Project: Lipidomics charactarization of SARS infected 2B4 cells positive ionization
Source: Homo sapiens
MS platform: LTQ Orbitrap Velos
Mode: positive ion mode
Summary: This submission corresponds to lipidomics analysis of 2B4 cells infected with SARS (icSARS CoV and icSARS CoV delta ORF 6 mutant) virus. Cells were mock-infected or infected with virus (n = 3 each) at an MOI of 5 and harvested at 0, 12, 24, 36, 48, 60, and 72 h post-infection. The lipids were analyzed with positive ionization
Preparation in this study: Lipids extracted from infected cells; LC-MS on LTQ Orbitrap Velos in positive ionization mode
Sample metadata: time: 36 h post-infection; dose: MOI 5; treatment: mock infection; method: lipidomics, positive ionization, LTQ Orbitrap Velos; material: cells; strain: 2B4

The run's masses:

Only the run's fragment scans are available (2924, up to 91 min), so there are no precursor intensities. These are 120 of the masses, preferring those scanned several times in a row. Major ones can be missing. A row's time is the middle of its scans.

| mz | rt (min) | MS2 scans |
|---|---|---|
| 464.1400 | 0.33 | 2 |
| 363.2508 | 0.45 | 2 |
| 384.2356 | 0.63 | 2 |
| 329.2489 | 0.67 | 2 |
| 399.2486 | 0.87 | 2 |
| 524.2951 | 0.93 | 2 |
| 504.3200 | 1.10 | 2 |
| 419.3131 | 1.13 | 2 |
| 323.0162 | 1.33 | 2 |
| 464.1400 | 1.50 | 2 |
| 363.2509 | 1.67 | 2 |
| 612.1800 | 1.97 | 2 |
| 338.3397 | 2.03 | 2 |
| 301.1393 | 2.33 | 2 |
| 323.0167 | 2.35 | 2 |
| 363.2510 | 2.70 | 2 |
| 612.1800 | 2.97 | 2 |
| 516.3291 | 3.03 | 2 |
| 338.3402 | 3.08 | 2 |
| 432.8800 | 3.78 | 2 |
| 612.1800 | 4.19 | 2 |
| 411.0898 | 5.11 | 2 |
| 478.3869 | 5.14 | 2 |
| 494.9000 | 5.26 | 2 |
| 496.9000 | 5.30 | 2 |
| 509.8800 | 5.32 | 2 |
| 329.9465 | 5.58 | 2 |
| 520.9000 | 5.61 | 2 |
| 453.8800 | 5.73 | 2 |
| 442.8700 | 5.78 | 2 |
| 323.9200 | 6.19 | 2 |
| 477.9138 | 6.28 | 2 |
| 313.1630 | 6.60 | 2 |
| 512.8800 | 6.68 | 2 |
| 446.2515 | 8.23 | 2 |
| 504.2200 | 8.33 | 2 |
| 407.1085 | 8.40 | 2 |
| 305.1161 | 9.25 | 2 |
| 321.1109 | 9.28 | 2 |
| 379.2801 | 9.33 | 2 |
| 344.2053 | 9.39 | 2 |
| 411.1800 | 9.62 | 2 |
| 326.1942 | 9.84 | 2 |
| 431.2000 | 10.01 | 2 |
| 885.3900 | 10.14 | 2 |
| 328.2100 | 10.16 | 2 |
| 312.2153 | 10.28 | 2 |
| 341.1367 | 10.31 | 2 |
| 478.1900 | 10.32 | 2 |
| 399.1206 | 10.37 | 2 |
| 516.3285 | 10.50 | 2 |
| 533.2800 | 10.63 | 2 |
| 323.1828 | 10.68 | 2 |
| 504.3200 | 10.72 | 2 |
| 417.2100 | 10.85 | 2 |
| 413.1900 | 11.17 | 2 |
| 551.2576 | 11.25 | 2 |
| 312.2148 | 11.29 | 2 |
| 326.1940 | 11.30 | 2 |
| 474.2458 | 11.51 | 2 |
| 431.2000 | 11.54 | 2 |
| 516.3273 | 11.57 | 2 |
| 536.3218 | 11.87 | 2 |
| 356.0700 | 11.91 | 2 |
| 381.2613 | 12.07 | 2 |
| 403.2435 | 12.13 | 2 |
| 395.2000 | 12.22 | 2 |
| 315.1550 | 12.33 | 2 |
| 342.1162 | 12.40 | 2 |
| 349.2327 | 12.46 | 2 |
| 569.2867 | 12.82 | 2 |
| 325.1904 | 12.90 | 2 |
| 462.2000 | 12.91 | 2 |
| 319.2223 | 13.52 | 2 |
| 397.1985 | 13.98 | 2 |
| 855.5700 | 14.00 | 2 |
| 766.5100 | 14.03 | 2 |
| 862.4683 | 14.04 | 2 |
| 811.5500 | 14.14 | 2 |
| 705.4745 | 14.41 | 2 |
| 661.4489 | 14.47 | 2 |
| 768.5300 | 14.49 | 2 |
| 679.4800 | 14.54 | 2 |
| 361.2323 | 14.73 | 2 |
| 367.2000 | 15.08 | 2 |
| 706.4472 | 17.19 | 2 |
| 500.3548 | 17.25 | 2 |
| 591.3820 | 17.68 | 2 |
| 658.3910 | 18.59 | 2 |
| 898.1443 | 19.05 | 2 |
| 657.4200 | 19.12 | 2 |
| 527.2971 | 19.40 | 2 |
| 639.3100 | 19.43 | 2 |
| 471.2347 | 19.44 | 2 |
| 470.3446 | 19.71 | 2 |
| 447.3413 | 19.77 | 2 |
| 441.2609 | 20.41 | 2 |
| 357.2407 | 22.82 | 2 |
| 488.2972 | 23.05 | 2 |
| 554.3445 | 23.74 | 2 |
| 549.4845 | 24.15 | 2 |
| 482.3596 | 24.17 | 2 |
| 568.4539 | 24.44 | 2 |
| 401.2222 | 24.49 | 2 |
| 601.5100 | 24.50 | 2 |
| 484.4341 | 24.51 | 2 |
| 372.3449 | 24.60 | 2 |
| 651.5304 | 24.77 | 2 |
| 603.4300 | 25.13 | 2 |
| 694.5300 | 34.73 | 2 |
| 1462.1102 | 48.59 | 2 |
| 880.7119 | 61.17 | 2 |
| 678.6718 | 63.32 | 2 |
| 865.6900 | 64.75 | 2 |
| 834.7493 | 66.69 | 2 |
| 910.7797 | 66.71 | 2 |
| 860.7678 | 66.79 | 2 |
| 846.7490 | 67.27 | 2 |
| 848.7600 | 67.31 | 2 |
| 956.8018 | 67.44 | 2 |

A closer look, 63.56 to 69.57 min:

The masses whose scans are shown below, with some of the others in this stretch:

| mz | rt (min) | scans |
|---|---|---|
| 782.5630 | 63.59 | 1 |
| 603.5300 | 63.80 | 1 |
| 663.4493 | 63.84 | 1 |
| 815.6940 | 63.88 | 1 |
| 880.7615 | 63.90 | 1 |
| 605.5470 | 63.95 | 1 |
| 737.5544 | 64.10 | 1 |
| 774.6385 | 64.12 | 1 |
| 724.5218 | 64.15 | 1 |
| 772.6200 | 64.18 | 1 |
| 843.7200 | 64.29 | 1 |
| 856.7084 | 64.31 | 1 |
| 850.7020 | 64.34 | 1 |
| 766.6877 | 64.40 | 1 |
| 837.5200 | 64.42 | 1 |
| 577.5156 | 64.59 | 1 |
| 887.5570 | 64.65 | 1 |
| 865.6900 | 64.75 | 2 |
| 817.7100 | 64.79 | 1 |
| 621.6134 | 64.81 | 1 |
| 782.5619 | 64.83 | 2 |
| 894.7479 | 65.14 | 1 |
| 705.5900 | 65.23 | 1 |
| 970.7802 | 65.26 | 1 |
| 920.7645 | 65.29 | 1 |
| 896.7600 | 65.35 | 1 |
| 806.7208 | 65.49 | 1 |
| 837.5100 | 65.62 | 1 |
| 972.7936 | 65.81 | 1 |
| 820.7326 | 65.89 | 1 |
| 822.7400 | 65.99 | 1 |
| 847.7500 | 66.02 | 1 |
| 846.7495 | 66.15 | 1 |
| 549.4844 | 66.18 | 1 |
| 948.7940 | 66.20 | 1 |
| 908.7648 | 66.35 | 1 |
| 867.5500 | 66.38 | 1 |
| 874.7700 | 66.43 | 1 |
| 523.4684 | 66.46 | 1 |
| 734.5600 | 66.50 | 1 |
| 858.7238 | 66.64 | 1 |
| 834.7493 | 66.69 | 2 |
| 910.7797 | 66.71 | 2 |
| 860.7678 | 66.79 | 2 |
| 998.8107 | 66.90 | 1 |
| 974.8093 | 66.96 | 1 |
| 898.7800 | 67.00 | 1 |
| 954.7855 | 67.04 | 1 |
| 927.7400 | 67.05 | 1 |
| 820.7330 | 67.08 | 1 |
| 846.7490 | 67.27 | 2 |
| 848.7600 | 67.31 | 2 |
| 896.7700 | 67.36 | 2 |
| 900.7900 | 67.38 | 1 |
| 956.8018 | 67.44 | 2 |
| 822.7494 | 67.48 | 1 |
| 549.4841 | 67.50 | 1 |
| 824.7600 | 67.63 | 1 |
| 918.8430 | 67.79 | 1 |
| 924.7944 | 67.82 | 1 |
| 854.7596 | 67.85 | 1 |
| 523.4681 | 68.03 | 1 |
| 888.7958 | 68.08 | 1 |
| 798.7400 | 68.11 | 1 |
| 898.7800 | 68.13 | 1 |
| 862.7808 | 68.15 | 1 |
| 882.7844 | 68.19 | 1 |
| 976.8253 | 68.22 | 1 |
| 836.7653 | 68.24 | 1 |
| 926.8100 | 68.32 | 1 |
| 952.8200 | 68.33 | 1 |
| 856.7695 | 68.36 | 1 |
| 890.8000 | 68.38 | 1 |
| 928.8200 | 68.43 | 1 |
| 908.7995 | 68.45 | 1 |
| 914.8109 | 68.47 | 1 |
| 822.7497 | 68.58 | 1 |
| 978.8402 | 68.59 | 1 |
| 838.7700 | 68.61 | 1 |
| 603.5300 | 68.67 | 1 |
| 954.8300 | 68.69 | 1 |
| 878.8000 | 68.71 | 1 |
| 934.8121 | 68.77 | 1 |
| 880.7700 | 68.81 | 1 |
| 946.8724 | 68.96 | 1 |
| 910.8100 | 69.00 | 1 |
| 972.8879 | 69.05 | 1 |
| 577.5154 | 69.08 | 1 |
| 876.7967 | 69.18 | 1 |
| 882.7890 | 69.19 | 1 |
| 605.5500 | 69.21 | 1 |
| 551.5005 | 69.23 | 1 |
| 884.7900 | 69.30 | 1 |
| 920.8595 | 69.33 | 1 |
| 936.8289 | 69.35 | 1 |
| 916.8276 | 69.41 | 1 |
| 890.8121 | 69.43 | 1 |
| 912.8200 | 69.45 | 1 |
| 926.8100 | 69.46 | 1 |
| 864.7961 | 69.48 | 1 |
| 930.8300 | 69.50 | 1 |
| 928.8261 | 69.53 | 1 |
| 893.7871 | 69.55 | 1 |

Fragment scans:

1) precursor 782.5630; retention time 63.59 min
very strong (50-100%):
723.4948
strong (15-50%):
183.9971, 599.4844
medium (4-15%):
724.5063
Tentatively the lipid PC 34:1 (C42H82NO8P, [M+Na]+). This scan alone may not settle the call.
Peak assignments:
183.9971 = CH8NNaO6P+
723.4948 = C39H73NaO8P+ loss of C3H9N

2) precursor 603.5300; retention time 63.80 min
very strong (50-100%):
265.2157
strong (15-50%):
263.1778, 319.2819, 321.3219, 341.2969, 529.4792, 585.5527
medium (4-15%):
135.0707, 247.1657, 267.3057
Ion formula probably C39H71O4+.
Peak assignments:
263.1778 = C20H23+
265.2157 = C17H29O2+
319.2819 = C18H39O4+

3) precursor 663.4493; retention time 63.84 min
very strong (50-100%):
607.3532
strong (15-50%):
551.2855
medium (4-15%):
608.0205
Ion formula probably C42H64O4P+. This scan alone may not settle the call. Much of the strong signal is not assigned to this ion.

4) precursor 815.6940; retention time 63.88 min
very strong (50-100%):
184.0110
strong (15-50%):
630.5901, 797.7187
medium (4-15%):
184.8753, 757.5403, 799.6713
Ion formula probably C47H96N2O6P+. This scan alone may not settle the call.

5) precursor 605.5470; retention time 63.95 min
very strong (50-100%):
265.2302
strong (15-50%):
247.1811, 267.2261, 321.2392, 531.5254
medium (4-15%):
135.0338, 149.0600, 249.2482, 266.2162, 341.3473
Composition C39H73O4+; not identified further. This scan alone may not settle the call.

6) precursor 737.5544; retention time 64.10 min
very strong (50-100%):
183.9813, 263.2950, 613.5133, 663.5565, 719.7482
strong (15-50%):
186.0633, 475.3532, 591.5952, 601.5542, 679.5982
Ion formula probably C42H78N2O6P+. This scan alone may not settle the call.

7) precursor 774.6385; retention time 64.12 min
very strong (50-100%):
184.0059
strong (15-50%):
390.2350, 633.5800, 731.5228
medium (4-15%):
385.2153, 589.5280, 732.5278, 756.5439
Ion formula probably C44H89NO7P+. This scan alone may not settle the call.

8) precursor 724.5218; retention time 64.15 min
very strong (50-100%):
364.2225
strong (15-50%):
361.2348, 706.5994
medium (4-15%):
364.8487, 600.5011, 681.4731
Ion formula probably C41H75NO7P+. This scan alone may not settle the call.
Peak assignments:
361.2348 = C22H33O4+
364.2225 = C17H35NO5P+

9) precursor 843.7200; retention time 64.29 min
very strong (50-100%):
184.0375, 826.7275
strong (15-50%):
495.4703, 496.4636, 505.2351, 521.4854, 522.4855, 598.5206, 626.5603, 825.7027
Ion formula probably C53H96NO6+. What was isolated is the M+1 isotope of that ion.

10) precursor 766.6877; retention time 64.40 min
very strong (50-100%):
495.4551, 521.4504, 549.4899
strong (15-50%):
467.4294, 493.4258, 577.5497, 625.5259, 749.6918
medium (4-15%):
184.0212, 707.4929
Composition C47H92NO6+; not identified further. Likely class: Glycerolipids.
Peak assignments:
493.4258 = C31H57O4+
521.4504 = C33H61O4+
577.5497 = C38H73O3+

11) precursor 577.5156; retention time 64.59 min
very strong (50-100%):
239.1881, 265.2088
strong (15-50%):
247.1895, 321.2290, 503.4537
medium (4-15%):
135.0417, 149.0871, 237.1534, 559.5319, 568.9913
Ion formula probably C37H69O4+.

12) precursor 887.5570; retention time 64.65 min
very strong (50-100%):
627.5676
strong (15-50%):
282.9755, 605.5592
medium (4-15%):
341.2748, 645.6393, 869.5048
Ion C45H85NaO13P+, likely [M+Na]+ of C45H85O13P; structure open. Likely class: Glycerophospholipids. This scan alone may not settle the call.

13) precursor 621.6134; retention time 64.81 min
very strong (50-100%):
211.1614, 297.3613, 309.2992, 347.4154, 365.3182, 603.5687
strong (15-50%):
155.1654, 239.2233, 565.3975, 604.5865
Ion formula probably C41H81O3+. This scan alone may not settle the call. Much of the strong signal is not assigned to this ion.

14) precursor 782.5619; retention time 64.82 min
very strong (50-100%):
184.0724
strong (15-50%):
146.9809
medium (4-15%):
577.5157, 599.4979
Ion formula probably C42H82NNaO8P+. Likely class: Glycerophospholipids.
Peak assignments:
146.9809 = C2H5NaO4P+

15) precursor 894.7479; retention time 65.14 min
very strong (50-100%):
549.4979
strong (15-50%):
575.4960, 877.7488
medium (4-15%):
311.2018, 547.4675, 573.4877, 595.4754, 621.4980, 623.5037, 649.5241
Composition C57H100NO6+; not identified further. Likely class: Glycerolipids.
Peak assignments:
547.4675 = C35H63O4+
549.4979 = C39H65O+
595.4754 = C35H65NO6+•
623.5037 = C41H67O4+
649.5241 = C39H71NO6+•
877.7488 = C57H99NO5+•

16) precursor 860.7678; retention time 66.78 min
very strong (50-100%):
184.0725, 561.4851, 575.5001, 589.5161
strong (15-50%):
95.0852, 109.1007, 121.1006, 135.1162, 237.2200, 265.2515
triacylglycerol; TG 51:3; C54H98O6; [M+NH4]+.
Peak assignments:
95.0852 = C7H11+
109.1007 = C8H13+
121.1006 = C9H13+
135.1162 = C10H15+
237.2200 = C16H29O+
265.2515 = C18H33O+
561.4851 = C36H65O4+
575.5001 = C37H67O4+
589.5161 = C38H69O4+

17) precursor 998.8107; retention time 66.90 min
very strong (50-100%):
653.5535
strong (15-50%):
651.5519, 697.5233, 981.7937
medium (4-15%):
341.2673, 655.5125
Composition C65H108NO6+; not identified further. Likely class: Glycerolipids.
Peak assignments:
341.2673 = C20H37O4+
651.5519 = C40H75O6+
697.5233 = C43H71NO6+•

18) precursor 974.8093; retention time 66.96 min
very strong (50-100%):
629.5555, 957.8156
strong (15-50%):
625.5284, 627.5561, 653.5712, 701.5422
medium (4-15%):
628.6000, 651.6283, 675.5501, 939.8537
Composition C63H108NO6+; not identified further. Likely class: Glycerolipids.
Peak assignments:
625.5284 = C45H69O+
628.6000 = C42H78NO2+
675.5501 = C42H75O6+
701.5422 = C47H73O4+
957.8156 = C63H107NO5+•

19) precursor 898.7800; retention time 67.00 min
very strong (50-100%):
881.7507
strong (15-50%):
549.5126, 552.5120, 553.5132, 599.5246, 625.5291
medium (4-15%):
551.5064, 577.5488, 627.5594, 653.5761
Composition C57H104NO6+; not identified further. Likely class: Glycerolipids.
Peak assignments:
551.5064 = C38H65NO+•
552.5120 = C38H66NO+
553.5132 = C35H69O4+
577.5488 = C38H73O3+
627.5594 = C41H73NO3+•
881.7507 = C57H101O6+ loss of NH3

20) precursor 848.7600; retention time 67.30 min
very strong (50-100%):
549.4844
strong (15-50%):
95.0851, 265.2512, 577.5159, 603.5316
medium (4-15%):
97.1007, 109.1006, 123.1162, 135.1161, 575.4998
Ion C53H102NO6+, likely [M+NH4]+ of C53H98O6; structure open. Likely class: Glycerolipids.
Peak assignments:
95.0851 = C7H11+
97.1007 = C7H13+
109.1006 = C8H13+
123.1162 = C9H15+
135.1161 = C10H15+
265.2512 = C18H33O+
549.4844 = C35H65O4+
575.4998 = C37H67O4+
577.5159 = C37H69O4+
603.5316 = C39H71O4+

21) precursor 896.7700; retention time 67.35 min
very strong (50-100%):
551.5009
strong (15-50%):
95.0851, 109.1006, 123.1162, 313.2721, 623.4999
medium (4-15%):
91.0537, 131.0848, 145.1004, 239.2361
Level 3: TG 54:6 | C57H98O6 | [M+NH4]+.
Peak assignments:
91.0537 = C7H7+
95.0851 = C7H11+
109.1006 = C8H13+
123.1162 = C9H15+
131.0848 = C10H11+
145.1004 = C11H13+
239.2361 = C16H31O+
313.2721 = C19H37O3+
551.5009 = C35H67O4+
623.4999 = C41H67O4+

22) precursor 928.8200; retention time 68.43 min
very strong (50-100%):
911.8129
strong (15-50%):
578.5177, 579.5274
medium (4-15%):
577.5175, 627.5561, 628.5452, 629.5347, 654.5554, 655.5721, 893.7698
Ion formula probably C59H108NO6+. What was isolated is the M+2 isotope of that ion.

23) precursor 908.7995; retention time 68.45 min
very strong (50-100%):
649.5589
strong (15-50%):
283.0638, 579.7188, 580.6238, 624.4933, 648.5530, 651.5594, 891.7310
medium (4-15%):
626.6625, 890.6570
Ion formula probably C59H106NO5+. This scan alone may not settle the call.
Peak assignments:
624.4933 = C40H66NO4+
648.5530 = C40H74NO5+
649.5589 = C40H75NO5+•
651.5594 = C43H73NO3+•

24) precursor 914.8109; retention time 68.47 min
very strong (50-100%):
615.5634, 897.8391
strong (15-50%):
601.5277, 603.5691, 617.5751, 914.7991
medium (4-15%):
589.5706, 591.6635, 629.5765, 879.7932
Composition C58H108NO6+; not identified further. This scan alone may not settle the call.

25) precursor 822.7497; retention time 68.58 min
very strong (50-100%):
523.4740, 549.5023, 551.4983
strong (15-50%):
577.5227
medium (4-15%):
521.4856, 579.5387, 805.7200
Composition C51H100NO6+; not identified further. This scan alone may not settle the call.

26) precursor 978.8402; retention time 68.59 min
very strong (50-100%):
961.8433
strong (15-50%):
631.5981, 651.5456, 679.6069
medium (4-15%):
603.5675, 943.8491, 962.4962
Ion formula probably C63H112NO6+.
Peak assignments:
603.5675 = C40H75O3+
631.5981 = C42H79O3+
961.8433 = C63H111NO5+•

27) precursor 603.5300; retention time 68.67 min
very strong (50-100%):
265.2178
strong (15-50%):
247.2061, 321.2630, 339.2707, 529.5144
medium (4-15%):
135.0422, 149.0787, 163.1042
Ion formula probably C39H71O4+. This scan alone may not settle the call.

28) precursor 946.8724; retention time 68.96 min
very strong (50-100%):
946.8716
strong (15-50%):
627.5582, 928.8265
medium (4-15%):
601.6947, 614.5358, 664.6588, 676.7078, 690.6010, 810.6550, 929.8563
Ion formula probably C60H116NO6+. This scan alone may not settle the call.

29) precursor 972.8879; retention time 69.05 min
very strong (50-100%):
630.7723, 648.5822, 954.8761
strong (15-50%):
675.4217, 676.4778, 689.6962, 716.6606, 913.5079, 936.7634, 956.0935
Composition C62H118NO6+; not identified further.

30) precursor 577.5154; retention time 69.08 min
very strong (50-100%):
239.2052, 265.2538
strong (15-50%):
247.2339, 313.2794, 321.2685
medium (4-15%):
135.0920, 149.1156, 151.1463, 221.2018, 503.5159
Ion formula probably C37H69O4+.

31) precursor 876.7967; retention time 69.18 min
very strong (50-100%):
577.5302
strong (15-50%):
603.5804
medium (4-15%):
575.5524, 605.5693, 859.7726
Composition C55H106NO6+; not identified further. This scan alone may not settle the call.

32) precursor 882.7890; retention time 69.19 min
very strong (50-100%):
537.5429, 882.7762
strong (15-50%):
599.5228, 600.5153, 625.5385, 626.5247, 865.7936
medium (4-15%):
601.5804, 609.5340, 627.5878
Ion formula probably C57H104NO5+. This scan alone may not settle the call.
Peak assignments:
599.5228 = C39H69NO3+•
625.5385 = C41H71NO3+•
626.5247 = C41H70O4+•
627.5878 = C39H79O5+
882.7762 = C57H104NO5+ (precursor)

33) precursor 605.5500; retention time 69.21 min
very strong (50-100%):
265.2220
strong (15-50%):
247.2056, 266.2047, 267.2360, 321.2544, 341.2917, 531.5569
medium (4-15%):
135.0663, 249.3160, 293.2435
Composition C39H73O4+; not identified further. This scan alone may not settle the call.

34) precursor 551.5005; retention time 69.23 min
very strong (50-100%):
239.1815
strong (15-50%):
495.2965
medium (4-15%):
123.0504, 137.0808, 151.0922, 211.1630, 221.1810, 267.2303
Composition C35H67O4+; not identified further. This scan alone may not settle the call.

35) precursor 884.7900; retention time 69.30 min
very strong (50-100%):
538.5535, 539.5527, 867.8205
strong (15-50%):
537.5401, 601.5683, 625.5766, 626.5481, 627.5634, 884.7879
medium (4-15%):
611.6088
Ion formula probably C57H104NO5+. What was isolated is the M+2 isotope of that ion.

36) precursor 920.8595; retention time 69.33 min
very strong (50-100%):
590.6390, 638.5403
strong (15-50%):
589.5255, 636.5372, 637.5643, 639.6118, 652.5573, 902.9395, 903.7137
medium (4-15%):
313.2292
Ion formula probably C58H114NO6+. Likely class: Glycerolipids.

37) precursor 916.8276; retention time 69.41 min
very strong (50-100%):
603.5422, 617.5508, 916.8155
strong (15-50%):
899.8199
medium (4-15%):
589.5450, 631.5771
Composition C58H110NO6+; not identified further. Likely class: Glycerolipids.
Peak assignments:
617.5508 = C40H73O4+
899.8199 = C58H109NO5+•

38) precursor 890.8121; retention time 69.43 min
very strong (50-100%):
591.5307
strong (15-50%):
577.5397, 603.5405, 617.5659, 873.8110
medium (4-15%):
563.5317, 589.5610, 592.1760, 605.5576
Ion formula probably C56H108NO6+.
Peak assignments:
591.5307 = C38H71O4+
617.5659 = C37H77O6+
873.8110 = C56H107NO5+•

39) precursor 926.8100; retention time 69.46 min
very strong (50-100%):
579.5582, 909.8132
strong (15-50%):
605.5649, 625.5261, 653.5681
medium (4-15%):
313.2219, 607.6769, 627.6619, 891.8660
Composition C59H108NO6+; not identified further. Likely class: Glycerolipids.
Peak assignments:
605.5649 = C43H73O+
653.5681 = C40H77O6+
909.8132 = C59H107NO5+•

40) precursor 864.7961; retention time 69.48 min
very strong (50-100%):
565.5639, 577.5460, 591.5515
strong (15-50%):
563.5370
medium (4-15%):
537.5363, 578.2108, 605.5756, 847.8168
Ion formula probably C54H106NO6+. This scan alone may not settle the call.

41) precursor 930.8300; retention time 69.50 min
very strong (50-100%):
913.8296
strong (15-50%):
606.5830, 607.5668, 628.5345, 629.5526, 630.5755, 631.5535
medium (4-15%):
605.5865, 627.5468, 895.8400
Ion formula probably C59H110NO6+. What was isolated is the M+2 isotope of that ion.

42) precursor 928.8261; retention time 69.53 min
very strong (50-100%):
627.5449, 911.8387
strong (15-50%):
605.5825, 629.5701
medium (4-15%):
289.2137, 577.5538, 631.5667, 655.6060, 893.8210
Ion formula probably C59H110NO6+.

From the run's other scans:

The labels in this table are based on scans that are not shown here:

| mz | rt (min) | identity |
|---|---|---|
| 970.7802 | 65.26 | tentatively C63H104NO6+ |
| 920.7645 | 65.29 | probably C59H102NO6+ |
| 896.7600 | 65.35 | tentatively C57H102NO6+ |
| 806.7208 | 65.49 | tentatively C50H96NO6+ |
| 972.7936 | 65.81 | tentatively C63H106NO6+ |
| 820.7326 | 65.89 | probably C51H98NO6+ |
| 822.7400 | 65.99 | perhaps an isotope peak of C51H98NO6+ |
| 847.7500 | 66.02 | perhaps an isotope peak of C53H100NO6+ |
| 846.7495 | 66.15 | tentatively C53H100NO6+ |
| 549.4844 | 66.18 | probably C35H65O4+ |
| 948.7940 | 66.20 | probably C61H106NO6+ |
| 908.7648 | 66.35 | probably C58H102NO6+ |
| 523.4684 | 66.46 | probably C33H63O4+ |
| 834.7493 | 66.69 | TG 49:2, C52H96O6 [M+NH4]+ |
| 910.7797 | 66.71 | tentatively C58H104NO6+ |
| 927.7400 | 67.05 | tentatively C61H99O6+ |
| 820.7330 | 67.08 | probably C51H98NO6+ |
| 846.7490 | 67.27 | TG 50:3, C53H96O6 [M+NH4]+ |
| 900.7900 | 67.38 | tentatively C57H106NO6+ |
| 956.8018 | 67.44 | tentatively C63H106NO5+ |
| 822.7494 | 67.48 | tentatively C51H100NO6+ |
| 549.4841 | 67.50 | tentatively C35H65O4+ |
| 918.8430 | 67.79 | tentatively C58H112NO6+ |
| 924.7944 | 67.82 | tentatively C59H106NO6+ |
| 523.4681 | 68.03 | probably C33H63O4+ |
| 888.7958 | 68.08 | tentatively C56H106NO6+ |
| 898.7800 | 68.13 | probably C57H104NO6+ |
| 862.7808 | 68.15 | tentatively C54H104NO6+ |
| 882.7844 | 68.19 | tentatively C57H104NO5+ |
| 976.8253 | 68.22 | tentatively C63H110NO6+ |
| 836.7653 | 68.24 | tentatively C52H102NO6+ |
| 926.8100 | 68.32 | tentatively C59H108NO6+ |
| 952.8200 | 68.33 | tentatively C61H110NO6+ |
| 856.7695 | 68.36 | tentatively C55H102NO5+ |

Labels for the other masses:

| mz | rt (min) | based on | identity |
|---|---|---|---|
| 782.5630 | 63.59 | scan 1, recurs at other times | tentatively PC 34:1, C42H82NO8P [M+Na]+ (perhaps background, or a peak's tail) |
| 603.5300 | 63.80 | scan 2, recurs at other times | tentatively C39H71O4+ (perhaps background, or a peak's tail) |
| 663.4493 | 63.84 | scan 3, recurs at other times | tentatively C42H64O4P+ (the spectrum may be mixed) (perhaps background, or a peak's tail) |
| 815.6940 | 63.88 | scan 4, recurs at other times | tentatively C47H96N2O6P+ (perhaps background, or a peak's tail) |
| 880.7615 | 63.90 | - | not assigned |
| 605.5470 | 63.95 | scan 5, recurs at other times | probably C39H73O4+ (perhaps background, or a peak's tail) |
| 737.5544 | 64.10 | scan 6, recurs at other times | tentatively C42H78N2O6P+ (perhaps background, or a peak's tail) |
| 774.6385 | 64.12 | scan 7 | tentatively C44H89NO7P+ |
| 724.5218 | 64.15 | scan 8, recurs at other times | tentatively C41H75NO7P+ (perhaps background, or a peak's tail) |
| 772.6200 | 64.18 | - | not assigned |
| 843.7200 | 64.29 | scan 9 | perhaps an isotope peak of C53H96NO6+ |
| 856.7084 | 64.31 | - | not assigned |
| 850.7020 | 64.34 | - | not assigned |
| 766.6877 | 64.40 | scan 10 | C47H92NO6+ |
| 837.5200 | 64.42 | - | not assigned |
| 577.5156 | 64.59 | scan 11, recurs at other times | tentatively C37H69O4+ (perhaps background, or a peak's tail) |
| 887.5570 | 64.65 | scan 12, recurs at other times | probably C45H85O13P [M+Na]+ (perhaps background, or a peak's tail) |
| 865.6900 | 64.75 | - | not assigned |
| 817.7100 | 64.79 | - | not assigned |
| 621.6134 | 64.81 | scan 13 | tentatively C41H81O3+ (the spectrum may be mixed) |
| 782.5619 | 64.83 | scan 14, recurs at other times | tentatively C42H82NNaO8P+ (perhaps background, or a peak's tail) |
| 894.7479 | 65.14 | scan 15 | C57H100NO6+ |
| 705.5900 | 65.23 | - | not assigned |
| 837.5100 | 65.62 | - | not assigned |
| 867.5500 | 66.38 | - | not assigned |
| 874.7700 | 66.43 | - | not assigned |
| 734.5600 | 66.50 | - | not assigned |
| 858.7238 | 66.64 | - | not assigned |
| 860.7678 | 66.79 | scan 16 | TG 51:3, C54H98O6 [M+NH4]+ |
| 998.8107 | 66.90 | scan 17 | C65H108NO6+ |
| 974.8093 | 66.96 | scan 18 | C63H108NO6+ |
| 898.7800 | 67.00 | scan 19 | C57H104NO6+ |
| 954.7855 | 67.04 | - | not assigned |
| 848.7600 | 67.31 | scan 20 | probably C53H98O6 [M+NH4]+ |
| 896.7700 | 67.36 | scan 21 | TG 54:6, C57H98O6 [M+NH4]+ |
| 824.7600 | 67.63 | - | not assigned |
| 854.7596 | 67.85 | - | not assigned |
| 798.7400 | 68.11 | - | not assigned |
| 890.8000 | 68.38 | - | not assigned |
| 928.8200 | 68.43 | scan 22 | perhaps an isotope peak of C59H108NO6+ |
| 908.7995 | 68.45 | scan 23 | tentatively C59H106NO5+ |
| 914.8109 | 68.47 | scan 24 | probably C58H108NO6+ |
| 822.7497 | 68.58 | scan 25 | probably C51H100NO6+ |
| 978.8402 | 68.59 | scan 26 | tentatively C63H112NO6+ |
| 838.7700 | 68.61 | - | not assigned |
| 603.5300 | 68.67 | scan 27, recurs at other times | tentatively C39H71O4+ (perhaps background, or a peak's tail) |
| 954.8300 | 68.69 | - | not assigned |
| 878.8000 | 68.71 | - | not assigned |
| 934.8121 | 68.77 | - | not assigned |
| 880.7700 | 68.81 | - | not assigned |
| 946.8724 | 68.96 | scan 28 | tentatively C60H116NO6+ |
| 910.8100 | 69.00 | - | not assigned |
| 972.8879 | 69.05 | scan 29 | probably C62H118NO6+ |
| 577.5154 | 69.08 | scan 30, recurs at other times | tentatively C37H69O4+ (perhaps background, or a peak's tail) |
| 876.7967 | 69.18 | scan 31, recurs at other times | probably C55H106NO6+ (perhaps background, or a peak's tail) |
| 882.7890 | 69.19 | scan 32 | tentatively C57H104NO5+ |
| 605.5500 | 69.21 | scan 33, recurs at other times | probably C39H73O4+ (perhaps background, or a peak's tail) |
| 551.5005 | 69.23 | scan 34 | probably C35H67O4+ |
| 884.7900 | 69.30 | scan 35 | perhaps an isotope peak of C57H104NO5+ |
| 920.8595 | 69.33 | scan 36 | tentatively C58H114NO6+ |
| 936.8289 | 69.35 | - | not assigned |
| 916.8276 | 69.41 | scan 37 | C58H110NO6+ |
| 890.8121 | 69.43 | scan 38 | tentatively C56H108NO6+ |
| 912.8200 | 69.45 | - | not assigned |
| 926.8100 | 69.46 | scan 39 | C59H108NO6+ |
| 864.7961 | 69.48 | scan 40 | tentatively C54H106NO6+ |
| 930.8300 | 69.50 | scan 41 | perhaps an isotope peak of C59H110NO6+ |
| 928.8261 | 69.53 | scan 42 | tentatively C59H110NO6+ |
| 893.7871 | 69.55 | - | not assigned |